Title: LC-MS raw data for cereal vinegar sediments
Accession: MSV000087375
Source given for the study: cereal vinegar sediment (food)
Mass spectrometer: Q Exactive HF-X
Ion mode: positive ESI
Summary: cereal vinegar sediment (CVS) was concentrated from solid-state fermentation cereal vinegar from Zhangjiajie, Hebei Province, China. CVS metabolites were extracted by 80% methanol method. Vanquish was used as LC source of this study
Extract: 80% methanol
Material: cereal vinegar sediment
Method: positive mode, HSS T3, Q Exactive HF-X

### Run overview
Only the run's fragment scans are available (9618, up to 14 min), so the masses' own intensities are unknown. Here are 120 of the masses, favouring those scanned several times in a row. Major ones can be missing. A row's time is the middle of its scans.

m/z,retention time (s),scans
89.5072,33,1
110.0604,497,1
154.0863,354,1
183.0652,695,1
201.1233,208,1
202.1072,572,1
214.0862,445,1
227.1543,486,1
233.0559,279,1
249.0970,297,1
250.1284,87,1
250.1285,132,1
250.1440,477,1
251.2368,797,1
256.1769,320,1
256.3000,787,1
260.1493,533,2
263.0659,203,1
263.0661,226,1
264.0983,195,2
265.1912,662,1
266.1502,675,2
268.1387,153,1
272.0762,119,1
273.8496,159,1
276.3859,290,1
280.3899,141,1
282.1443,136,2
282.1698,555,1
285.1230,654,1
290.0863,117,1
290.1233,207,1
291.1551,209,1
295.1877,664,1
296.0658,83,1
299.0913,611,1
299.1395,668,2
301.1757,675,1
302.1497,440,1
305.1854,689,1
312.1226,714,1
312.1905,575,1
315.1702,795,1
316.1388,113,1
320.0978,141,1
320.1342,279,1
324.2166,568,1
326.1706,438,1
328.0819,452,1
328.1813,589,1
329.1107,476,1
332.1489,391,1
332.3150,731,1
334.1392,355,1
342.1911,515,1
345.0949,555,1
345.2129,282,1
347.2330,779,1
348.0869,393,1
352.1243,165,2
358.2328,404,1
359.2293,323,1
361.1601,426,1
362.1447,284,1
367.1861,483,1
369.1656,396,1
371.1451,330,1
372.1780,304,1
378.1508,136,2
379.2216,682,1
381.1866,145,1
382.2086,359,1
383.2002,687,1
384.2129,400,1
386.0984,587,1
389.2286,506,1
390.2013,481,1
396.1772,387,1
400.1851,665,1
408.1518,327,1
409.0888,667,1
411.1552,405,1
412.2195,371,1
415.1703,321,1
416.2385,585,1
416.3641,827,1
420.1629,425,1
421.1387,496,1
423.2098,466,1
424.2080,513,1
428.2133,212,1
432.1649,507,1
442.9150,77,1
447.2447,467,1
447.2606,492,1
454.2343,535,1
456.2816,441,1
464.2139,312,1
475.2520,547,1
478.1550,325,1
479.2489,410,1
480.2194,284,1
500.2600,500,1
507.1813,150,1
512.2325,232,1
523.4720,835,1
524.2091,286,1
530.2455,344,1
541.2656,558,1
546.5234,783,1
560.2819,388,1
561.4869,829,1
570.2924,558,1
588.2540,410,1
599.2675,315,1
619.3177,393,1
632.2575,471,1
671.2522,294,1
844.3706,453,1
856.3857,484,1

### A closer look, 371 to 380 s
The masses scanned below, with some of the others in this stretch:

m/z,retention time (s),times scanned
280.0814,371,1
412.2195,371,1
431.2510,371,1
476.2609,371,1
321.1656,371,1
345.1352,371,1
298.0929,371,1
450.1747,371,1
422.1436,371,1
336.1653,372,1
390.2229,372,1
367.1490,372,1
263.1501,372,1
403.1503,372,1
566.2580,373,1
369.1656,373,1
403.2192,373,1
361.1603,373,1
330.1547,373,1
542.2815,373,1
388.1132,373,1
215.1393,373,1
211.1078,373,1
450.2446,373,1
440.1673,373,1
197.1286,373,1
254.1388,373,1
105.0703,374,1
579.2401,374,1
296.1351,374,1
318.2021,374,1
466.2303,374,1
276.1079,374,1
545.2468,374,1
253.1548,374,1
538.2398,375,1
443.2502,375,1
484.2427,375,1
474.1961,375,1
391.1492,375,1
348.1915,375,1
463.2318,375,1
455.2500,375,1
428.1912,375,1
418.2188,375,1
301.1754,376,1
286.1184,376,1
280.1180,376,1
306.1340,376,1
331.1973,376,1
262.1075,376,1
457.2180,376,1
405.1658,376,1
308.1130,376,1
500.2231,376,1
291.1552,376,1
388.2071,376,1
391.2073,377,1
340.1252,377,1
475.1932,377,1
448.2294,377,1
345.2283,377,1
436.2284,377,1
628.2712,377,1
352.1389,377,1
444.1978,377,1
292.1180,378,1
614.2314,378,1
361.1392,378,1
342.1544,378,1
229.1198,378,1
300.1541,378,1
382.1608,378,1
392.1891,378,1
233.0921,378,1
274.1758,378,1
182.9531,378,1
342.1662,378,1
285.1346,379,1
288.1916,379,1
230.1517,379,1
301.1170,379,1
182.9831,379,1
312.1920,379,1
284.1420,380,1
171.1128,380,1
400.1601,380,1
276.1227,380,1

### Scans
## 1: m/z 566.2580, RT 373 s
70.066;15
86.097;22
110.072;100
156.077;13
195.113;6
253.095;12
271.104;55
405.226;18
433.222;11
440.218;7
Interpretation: Formula candidates: C27H37N5NaO7+, score 0.11. Low-mass fragments fit 156.077 C6H10N3O2+, 110.072 C5H8N3+, 86.097 C5H12N+, 70.066 C4H8N+.

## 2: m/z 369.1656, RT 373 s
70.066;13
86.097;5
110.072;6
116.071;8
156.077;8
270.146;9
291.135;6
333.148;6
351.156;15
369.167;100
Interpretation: Ion formula probably C17H25N2O7+. Another ion of the same compound would help confirm this.
Peak assignments: 70.066 C4H8N+ | 86.097 C5H12N+ | 116.071 C5H10NO2+ | 291.135 C15H19N2O4+ | 351.156 C17H23N2O6+ | 369.167 precursor

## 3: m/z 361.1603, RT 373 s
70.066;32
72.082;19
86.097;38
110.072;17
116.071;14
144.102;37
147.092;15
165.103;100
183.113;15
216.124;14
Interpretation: Ion formula probably C15H25N2O8+.
Peak assignments: 70.066 C4H8N+ | 72.082 C4H10N+ | 86.097 C5H12N+ | 116.071 C5H10NO2+ | 144.102 C7H14NO2+ | 147.092 C9H11N2+ | 165.103 C9H13N2O+ | 183.113 C9H15N2O2+ | 216.124 C10H18NO4+

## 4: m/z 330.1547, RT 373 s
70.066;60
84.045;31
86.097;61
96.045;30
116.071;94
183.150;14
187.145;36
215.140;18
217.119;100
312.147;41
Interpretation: Ion formula probably C15H24NO7+.
Peak assignments: 70.066 C4H8N+ | 84.045 C4H6NO+ | 86.097 C5H12N+ | 96.045 C5H6NO+ | 116.071 C5H10NO2+

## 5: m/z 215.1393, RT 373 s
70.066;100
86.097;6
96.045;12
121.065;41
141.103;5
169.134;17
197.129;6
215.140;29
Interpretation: The ion is C10H19N2O3+.
Peak assignments: 70.066 C4H8N+ | 86.097 C5H12N+ | 96.045 C5H6NO+ | 121.065 C8H9O+ | 141.103 C7H13N2O+ | 169.134 C9H17N2O+ | 197.129 C10H17N2O2+ | 215.140 precursor

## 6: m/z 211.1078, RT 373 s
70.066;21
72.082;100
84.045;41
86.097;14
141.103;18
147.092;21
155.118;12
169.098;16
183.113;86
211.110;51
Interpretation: The ion is C10H15N2O3+. Class: Carboxylic acids and derivatives.
Peak assignments: 70.066 C4H8N+ | 72.082 C4H10N+ | 84.045 C4H6NO+ | 86.097 C5H12N+ | 141.103 C7H13N2O+ | 147.092 C9H11N2+ | 155.118 C8H15N2O+ | 169.098 C8H13N2O2+ | 183.113 C9H15N2O2+ | 211.110 precursor

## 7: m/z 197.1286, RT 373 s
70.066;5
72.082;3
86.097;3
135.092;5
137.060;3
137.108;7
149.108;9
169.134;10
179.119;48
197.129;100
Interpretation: The ion is C10H17N2O2+.
Peak assignments: 70.066 C4H8N+ | 72.082 C4H10N+ | 86.097 C5H12N+ | 135.092 C8H11N2+ | 137.060 C8H9O2+ | 137.108 C8H13N2+ | 149.108 C9H13N2+ | 169.134 C9H17N2O+ | 179.119 C10H15N2O+ | 197.129 precursor

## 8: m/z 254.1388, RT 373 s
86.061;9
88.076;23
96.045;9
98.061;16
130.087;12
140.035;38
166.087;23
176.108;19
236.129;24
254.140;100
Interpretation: Ion C13H20NO4+, likely [M+H]+ of C13H19NO4; structure open.
Peak assignments: 86.061 C4H8NO+ | 88.076 C4H10NO+ | 96.045 C5H6NO+ | 98.061 C5H8NO+ | 130.087 C6H12NO2+ | 140.035 C6H6NO3+ | 166.087 C9H12NO2+ | 176.108 C11H14NO+ | 236.129 C13H18NO3+ | 254.140 precursor

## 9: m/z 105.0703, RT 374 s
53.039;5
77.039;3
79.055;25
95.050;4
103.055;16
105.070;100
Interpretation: The ion is C8H9+.
Peak assignments: 53.039 C4H5+ | 77.039 C6H5+ | 79.055 C6H7+ | 105.070 precursor

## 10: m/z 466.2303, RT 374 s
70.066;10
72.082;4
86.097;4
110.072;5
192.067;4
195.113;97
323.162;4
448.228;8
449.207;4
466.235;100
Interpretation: Low-mass fragments fit 70.066 C4H8N+.

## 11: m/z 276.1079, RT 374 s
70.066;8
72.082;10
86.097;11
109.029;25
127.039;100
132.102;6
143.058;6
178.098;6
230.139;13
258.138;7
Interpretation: The ion is C11H18NO7+.
Peak assignments: 109.029 C6H5O2+ | 127.039 C6H7O3+

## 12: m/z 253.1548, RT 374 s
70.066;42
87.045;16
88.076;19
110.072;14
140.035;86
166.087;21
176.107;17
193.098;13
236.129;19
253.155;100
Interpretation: Ion formula probably C13H21N2O3+. Another ion of the same compound would help confirm this.
Peak assignments: 70.066 C4H8N+ | 87.045 C4H7O2+ | 88.076 C4H10NO+ | 140.035 C6H6NO3+ | 166.087 C9H12NO2+ | 176.107 C11H14NO+ | 193.098 C10H13N2O2+ | 236.129 C13H18NO3+ | 253.155 precursor

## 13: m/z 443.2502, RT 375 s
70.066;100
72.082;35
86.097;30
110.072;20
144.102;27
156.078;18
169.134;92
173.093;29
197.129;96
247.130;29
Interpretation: Ion C20H35N4O7+, likely [M+H]+ of C20H34N4O7; structure open.
Peak assignments: 70.066 C4H8N+ | 72.082 C4H10N+ | 86.097 C5H12N+ | 110.072 C5H8N3+ | 144.102 C7H14NO2+ | 156.078 C6H10N3O2+ | 169.134 C9H17N2O+ | 173.093 C7H13N2O3+ | 197.129 C10H17N2O2+ | 247.130 C10H19N2O5+

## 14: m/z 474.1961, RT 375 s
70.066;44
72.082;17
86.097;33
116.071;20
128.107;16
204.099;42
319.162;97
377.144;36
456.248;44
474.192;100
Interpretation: Low-mass fragments fit 128.107 C7H14NO+, 116.071 C5H10NO2+, 86.097 C5H12N+, 72.082 C4H10N+, 70.066 C4H8N+.

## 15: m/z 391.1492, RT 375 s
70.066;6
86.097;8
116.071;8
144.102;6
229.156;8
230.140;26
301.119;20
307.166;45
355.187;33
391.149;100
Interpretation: Low-mass fragments fit 144.102 C7H14NO2+, 116.071 C5H10NO2+, 86.097 C5H12N+, 70.066 C4H8N+.

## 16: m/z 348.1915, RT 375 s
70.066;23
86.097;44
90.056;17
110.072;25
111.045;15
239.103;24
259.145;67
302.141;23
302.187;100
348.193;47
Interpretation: Ion formula probably C18H26N3O4+.
Peak assignments: 70.066 C4H8N+ | 86.097 C5H12N+ | 90.056 C3H8NO2+ | 110.072 C5H8N3+ | 111.045 C6H7O2+ | 239.103 C11H15N2O4+ | 259.145 C15H19N2O2+ | 302.187 C17H24N3O2+ | 348.193 precursor

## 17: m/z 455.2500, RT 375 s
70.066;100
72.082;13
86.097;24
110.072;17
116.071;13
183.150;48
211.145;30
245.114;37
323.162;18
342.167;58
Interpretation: Ion C21H35N4O7+, likely [M+H]+ of C21H34N4O7; structure open. Class: Polypeptides.
Peak assignments: 70.066 C4H8N+ | 72.082 C4H10N+ | 86.097 C5H12N+ | 110.072 C5H8N3+ | 116.071 C5H10NO2+ | 183.150 C10H19N2O+ | 211.145 C11H19N2O2+ | 245.114 C10H17N2O5+ | 323.162 C16H23N2O5+ | 342.167 C15H24N3O6+

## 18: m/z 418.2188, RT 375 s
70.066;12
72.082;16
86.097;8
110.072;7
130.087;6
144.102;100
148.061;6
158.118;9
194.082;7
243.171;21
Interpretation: Ion C18H32N3O8+, likely [M+H]+ of C18H31N3O8; structure open.
Peak assignments: 70.066 C4H8N+ | 72.082 C4H10N+ | 86.097 C5H12N+ | 110.072 C5H8N3+ | 130.087 C6H12NO2+ | 144.102 C7H14NO2+ | 148.061 C5H10NO4+ | 158.118 C8H16NO2+ | 194.082 C10H12NO3+ | 243.171 C12H23N2O3+

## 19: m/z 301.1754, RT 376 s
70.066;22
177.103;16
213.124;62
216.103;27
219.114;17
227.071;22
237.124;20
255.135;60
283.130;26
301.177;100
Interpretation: Ion formula probably C14H25N2O5+. This scan alone may not settle the call.
Peak assignments: 70.066 C4H8N+ | 213.124 C10H17N2O3+ | 216.103 C13H14NO2+ | 219.114 C12H15N2O2+ | 237.124 C12H17N2O3+ | 255.135 C12H19N2O4+ | 301.177 precursor

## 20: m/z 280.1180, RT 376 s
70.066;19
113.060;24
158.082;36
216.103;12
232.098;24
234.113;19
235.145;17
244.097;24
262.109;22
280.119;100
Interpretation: Ion formula probably C14H18NO5+.
Peak assignments: 70.066 C4H8N+ | 113.060 C6H9O2+ | 158.082 C7H12NO3+ | 216.103 C13H14NO2+ | 232.098 C13H14NO3+ | 234.113 C13H16NO3+ | 244.097 C14H14NO3+ | 262.109 C14H16NO4+ | 280.119 precursor

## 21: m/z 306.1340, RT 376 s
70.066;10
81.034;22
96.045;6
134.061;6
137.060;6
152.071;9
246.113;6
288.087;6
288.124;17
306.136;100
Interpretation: The ion is C16H20NO5+.
Peak assignments: 70.066 C4H8N+ | 81.034 C5H5O+ | 96.045 C5H6NO+ | 134.061 C8H8NO+ | 137.060 C8H9O2+ | 152.071 C8H10NO2+ | 246.113 C14H16NO3+ | 288.124 C16H18NO4+ | 306.136 precursor

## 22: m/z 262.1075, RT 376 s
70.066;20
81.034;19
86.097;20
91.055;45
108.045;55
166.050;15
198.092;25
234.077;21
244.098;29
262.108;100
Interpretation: The ion is C14H16NO4+.
Peak assignments: 70.066 C4H8N+ | 81.034 C5H5O+ | 91.055 C7H7+ | 108.045 C6H6NO+ | 166.050 C8H8NO3+ | 198.092 C13H12NO+ | 234.077 C12H12NO4+ | 244.098 C14H14NO3+ | 262.108 precursor

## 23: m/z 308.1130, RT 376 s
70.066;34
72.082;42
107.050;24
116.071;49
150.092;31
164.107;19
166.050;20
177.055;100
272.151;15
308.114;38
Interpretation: The ion is C15H18NO6+.
Peak assignments: 70.066 C4H8N+ | 72.082 C4H10N+ | 107.050 C7H7O+ | 116.071 C5H10NO2+ | 150.092 C9H12NO+ | 164.107 C10H14NO+ | 166.050 C8H8NO3+ | 177.055 C10H9O3+ | 308.114 precursor

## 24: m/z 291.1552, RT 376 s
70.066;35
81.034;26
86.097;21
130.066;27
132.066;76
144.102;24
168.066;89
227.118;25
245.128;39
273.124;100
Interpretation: Ion C12H23N2O6+, likely [M+H]+ of C12H22N2O6; structure open. Class: Carboxylic acids and derivatives. This scan alone may not settle the call.
Peak assignments: 70.066 C4H8N+ | 81.034 C5H5O+ | 86.097 C5H12N+ | 130.066 C9H8N+ | 132.066 C5H10NO3+ | 144.102 C7H14NO2+

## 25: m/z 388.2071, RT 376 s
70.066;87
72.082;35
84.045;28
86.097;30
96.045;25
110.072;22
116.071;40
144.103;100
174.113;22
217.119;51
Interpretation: Ion C17H30N3O7+, likely [M+H]+ of C17H29N3O7; structure open. Class: Carboxylic acids and derivatives.
Peak assignments: 70.066 C4H8N+ | 72.082 C4H10N+ | 84.045 C4H6NO+ | 86.097 C5H12N+ | 96.045 C5H6NO+ | 110.072 C5H8N3+ | 116.071 C5H10NO2+ | 144.103 C7H14NO2+ | 174.113 C8H16NO3+ | 217.119 C9H17N2O4+

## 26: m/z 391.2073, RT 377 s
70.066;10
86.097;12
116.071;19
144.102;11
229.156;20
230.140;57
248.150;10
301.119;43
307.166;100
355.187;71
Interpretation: Ion C17H31N2O8+, likely [M+H]+ of C17H30N2O8; structure open. Class: Carboxylic acids and derivatives.
Peak assignments: 70.066 C4H8N+ | 86.097 C5H12N+ | 116.071 C5H10NO2+ | 144.102 C7H14NO2+ | 229.156 C11H21N2O3+ | 230.140 C11H20NO4+ | 248.150 C11H22NO5+ | 307.166 C16H23N2O4+ | 355.187 C17H27N2O6+
Candidates for C17H30N2O8 [M+H]+, with the chance of each: CC(C)CC(NCC(=O)C(O)C(O)C(O)CO)C(=O)N1CCCC1C(=O)O (in silico), p=15% | none of these, p=85%

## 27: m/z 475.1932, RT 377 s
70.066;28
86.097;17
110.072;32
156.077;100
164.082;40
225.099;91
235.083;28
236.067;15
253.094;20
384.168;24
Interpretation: Ion C21H27N6O7+, likely [M+H]+ of C21H26N6O7; structure open. Class: Polypeptides.
Peak assignments: 70.066 C4H8N+ | 86.097 C5H12N+ | 110.072 C5H8N3+ | 156.077 C6H10N3O2+ | 164.082 C8H10N3O+ | 225.099 C9H13N4O3+ | 235.083 C10H11N4O3+ | 236.067 C10H10N3O4+ | 253.094 C10H13N4O4+ | 384.168 C19H22N5O4+

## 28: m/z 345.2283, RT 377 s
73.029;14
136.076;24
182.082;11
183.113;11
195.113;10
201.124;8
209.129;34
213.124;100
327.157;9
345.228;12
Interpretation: Low-mass fragments fit 136.076 C8H10NO+, 73.029 C3H5O2+.

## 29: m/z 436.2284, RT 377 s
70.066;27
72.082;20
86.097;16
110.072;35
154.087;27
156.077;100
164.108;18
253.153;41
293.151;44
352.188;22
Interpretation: The ion is C18H34N3O9+. Another ion of the same compound would help confirm this.
Peak assignments: 70.066 C4H8N+ | 72.082 C4H10N+ | 86.097 C5H12N+ | 110.072 C5H8N3+ | 154.087 C8H12NO2+ | 156.077 C6H10N3O2+ | 164.108 C10H14NO+ | 293.151 C15H21N2O4+ | 352.188 C17H26N3O5+

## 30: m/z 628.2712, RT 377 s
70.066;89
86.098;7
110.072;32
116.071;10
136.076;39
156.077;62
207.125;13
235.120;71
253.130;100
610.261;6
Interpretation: Ion C29H38N7O9+, likely [M+H]+ of C29H37N7O9; structure open.
Peak assignments: 70.066 C4H8N+ | 86.098 C5H12N+ | 110.072 C5H8N3+ | 116.071 C5H10NO2+ | 136.076 C8H10NO+ | 156.077 C6H10N3O2+ | 207.125 C10H15N4O+ | 235.120 C11H15N4O2+

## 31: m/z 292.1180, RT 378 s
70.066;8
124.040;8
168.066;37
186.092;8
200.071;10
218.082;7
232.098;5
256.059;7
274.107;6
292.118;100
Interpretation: The ion is C15H18NO5+.
Peak assignments: 70.066 C4H8N+ | 124.040 C6H6NO2+ | 168.066 C8H10NO3+ | 186.092 C12H12NO+ | 200.071 C12H10NO2+ | 218.082 C12H12NO3+ | 232.098 C13H14NO3+ | 292.118 precursor

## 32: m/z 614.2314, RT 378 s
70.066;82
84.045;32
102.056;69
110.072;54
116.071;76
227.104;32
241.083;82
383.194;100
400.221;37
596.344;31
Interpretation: Formula candidates: C28H37N3NaO11+, score 0.10. Low-mass fragments fit 116.071 C5H10NO2+, 110.072 C5H8N3+, 102.056 C4H8NO2+, 84.045 C4H6NO+, 70.066 C4H8N+.

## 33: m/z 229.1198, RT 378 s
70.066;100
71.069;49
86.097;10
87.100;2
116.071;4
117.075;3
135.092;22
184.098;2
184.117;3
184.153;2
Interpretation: Low-mass fragments fit 135.092 C8H11N2+, 86.097 C5H12N+, 70.066 C4H8N+.

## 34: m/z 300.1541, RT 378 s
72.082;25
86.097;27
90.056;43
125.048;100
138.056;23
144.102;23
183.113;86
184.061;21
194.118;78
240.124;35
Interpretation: Formula candidates: C13H22N3O5+, score 0.71. If right, neutral C13H21N3O5, [M+H]+. Under C13H22N3O5+: assigned product ions: 240.124 C12H18NO4+, 194.118 C11H16NO2+, 184.061 C8H10NO4+, 183.113 C9H15N2O2+, 144.102 C7H14NO2+, 138.056 C7H8NO2+, 90.056 C3H8NO2+, 86.097 C5H12N+, 72.082 C4H10N+.

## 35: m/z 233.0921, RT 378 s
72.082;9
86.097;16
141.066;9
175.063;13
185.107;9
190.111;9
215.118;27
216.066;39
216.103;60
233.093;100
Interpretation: Ion formula probably C12H13N2O3+.

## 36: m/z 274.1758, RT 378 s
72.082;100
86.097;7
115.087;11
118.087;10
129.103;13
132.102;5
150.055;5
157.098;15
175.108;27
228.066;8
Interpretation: Ion C12H24N3O4+, likely [M+H]+ of C12H23N3O4; structure open.
Peak assignments: 72.082 C4H10N+ | 86.097 C5H12N+ | 115.087 C5H11N2O+ | 118.087 C5H12NO2+ | 129.103 C6H13N2O+ | 132.102 C6H14NO2+ | 150.055 C8H8NO2+ | 157.098 C7H13N2O2+ | 175.108 C7H15N2O3+
Candidates for C12H23N3O4 [M+H]+, with the chance of each: Val-Gly-Val, CC(C)C(N)C(=O)NCC(=O)NC(C(=O)O)C(C)C, p=39% | Gly-Val-Val, CC(C)C(NC(=O)C(NC(=O)CN)C(C)C)C(=O)O, p=4% | none of these, p=57%

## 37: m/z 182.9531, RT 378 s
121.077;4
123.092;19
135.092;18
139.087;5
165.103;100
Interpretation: No annotation.

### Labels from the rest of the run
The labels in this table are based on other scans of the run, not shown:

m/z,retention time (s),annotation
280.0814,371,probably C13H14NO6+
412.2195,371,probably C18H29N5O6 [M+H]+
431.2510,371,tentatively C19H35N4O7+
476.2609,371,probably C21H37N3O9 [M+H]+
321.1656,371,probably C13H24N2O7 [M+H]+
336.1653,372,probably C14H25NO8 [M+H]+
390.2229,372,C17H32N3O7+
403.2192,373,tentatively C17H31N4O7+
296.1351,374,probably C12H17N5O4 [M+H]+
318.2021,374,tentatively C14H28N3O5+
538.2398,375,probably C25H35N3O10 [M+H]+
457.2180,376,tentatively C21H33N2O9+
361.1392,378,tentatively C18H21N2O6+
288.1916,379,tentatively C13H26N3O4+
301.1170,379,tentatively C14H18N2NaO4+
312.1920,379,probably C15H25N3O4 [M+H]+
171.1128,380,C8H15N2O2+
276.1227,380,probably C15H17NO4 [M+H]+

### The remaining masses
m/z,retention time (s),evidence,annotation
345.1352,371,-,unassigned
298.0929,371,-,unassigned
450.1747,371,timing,probably [M+K]+ of the molecule that gives 412.2195 (C18H29N5O6)
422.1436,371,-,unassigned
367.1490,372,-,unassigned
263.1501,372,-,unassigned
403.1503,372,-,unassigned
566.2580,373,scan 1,unassigned
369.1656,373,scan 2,tentatively C17H25N2O7+
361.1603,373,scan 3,tentatively C15H25N2O8+
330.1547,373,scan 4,tentatively C15H24NO7+
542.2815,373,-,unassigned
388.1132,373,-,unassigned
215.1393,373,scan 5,C10H19N2O3+
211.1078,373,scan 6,C10H15N2O3+
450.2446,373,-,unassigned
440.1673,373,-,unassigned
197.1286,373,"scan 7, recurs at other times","C10H17N2O2+ (perhaps background, or a peak's tail)"
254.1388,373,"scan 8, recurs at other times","probably C13H19NO4 [M+H]+ (perhaps background, or a peak's tail)"
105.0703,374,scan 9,C8H9+
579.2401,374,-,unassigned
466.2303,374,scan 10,unassigned
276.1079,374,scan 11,C11H18NO7+
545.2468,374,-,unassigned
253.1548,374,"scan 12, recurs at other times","tentatively C13H21N2O3+ (perhaps background, or a peak's tail)"
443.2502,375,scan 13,probably C20H34N4O7 [M+H]+
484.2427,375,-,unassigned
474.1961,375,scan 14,unassigned
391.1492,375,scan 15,unassigned
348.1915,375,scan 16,tentatively C18H26N3O4+
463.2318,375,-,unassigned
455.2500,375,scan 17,probably C21H34N4O7 [M+H]+
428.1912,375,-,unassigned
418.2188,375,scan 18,probably C18H31N3O8 [M+H]+
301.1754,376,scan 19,tentatively C14H25N2O5+
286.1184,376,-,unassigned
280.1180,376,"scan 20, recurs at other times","tentatively C14H18NO5+ (perhaps background, or a peak's tail)"
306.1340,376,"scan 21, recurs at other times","C16H20NO5+ (perhaps background, or a peak's tail)"
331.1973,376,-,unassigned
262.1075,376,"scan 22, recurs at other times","C14H16NO4+ (perhaps background, or a peak's tail)"
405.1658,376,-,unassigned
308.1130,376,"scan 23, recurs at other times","C15H18NO6+ (perhaps background, or a peak's tail)"
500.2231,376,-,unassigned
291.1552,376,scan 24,probably C12H22N2O6 [M+H]+
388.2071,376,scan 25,probably C17H29N3O7 [M+H]+
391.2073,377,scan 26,probably C17H30N2O8 [M+H]+
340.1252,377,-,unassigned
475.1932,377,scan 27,probably C21H26N6O7 [M+H]+
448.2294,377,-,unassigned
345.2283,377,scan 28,unassigned
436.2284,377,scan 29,probably C18H34N3O9+
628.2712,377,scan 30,probably C29H37N7O9 [M+H]+
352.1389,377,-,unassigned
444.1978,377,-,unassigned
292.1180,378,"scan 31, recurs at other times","C15H18NO5+ (perhaps background, or a peak's tail)"
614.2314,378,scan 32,unassigned
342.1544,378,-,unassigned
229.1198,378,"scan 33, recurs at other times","unassigned (perhaps background, or a peak's tail)"
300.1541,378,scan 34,unassigned
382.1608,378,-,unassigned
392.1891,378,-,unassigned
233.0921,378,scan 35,tentatively C12H13N2O3+
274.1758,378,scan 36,probably C12H23N3O4 [M+H]+
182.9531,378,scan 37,unassigned
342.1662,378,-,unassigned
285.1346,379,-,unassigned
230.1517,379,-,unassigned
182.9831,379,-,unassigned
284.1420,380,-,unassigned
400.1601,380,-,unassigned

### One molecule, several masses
- At 371 s, 2 masses probably come from one molecule, C18H29N5O6: 412.2195 [M+H]+ and 450.1747 [M+K]+.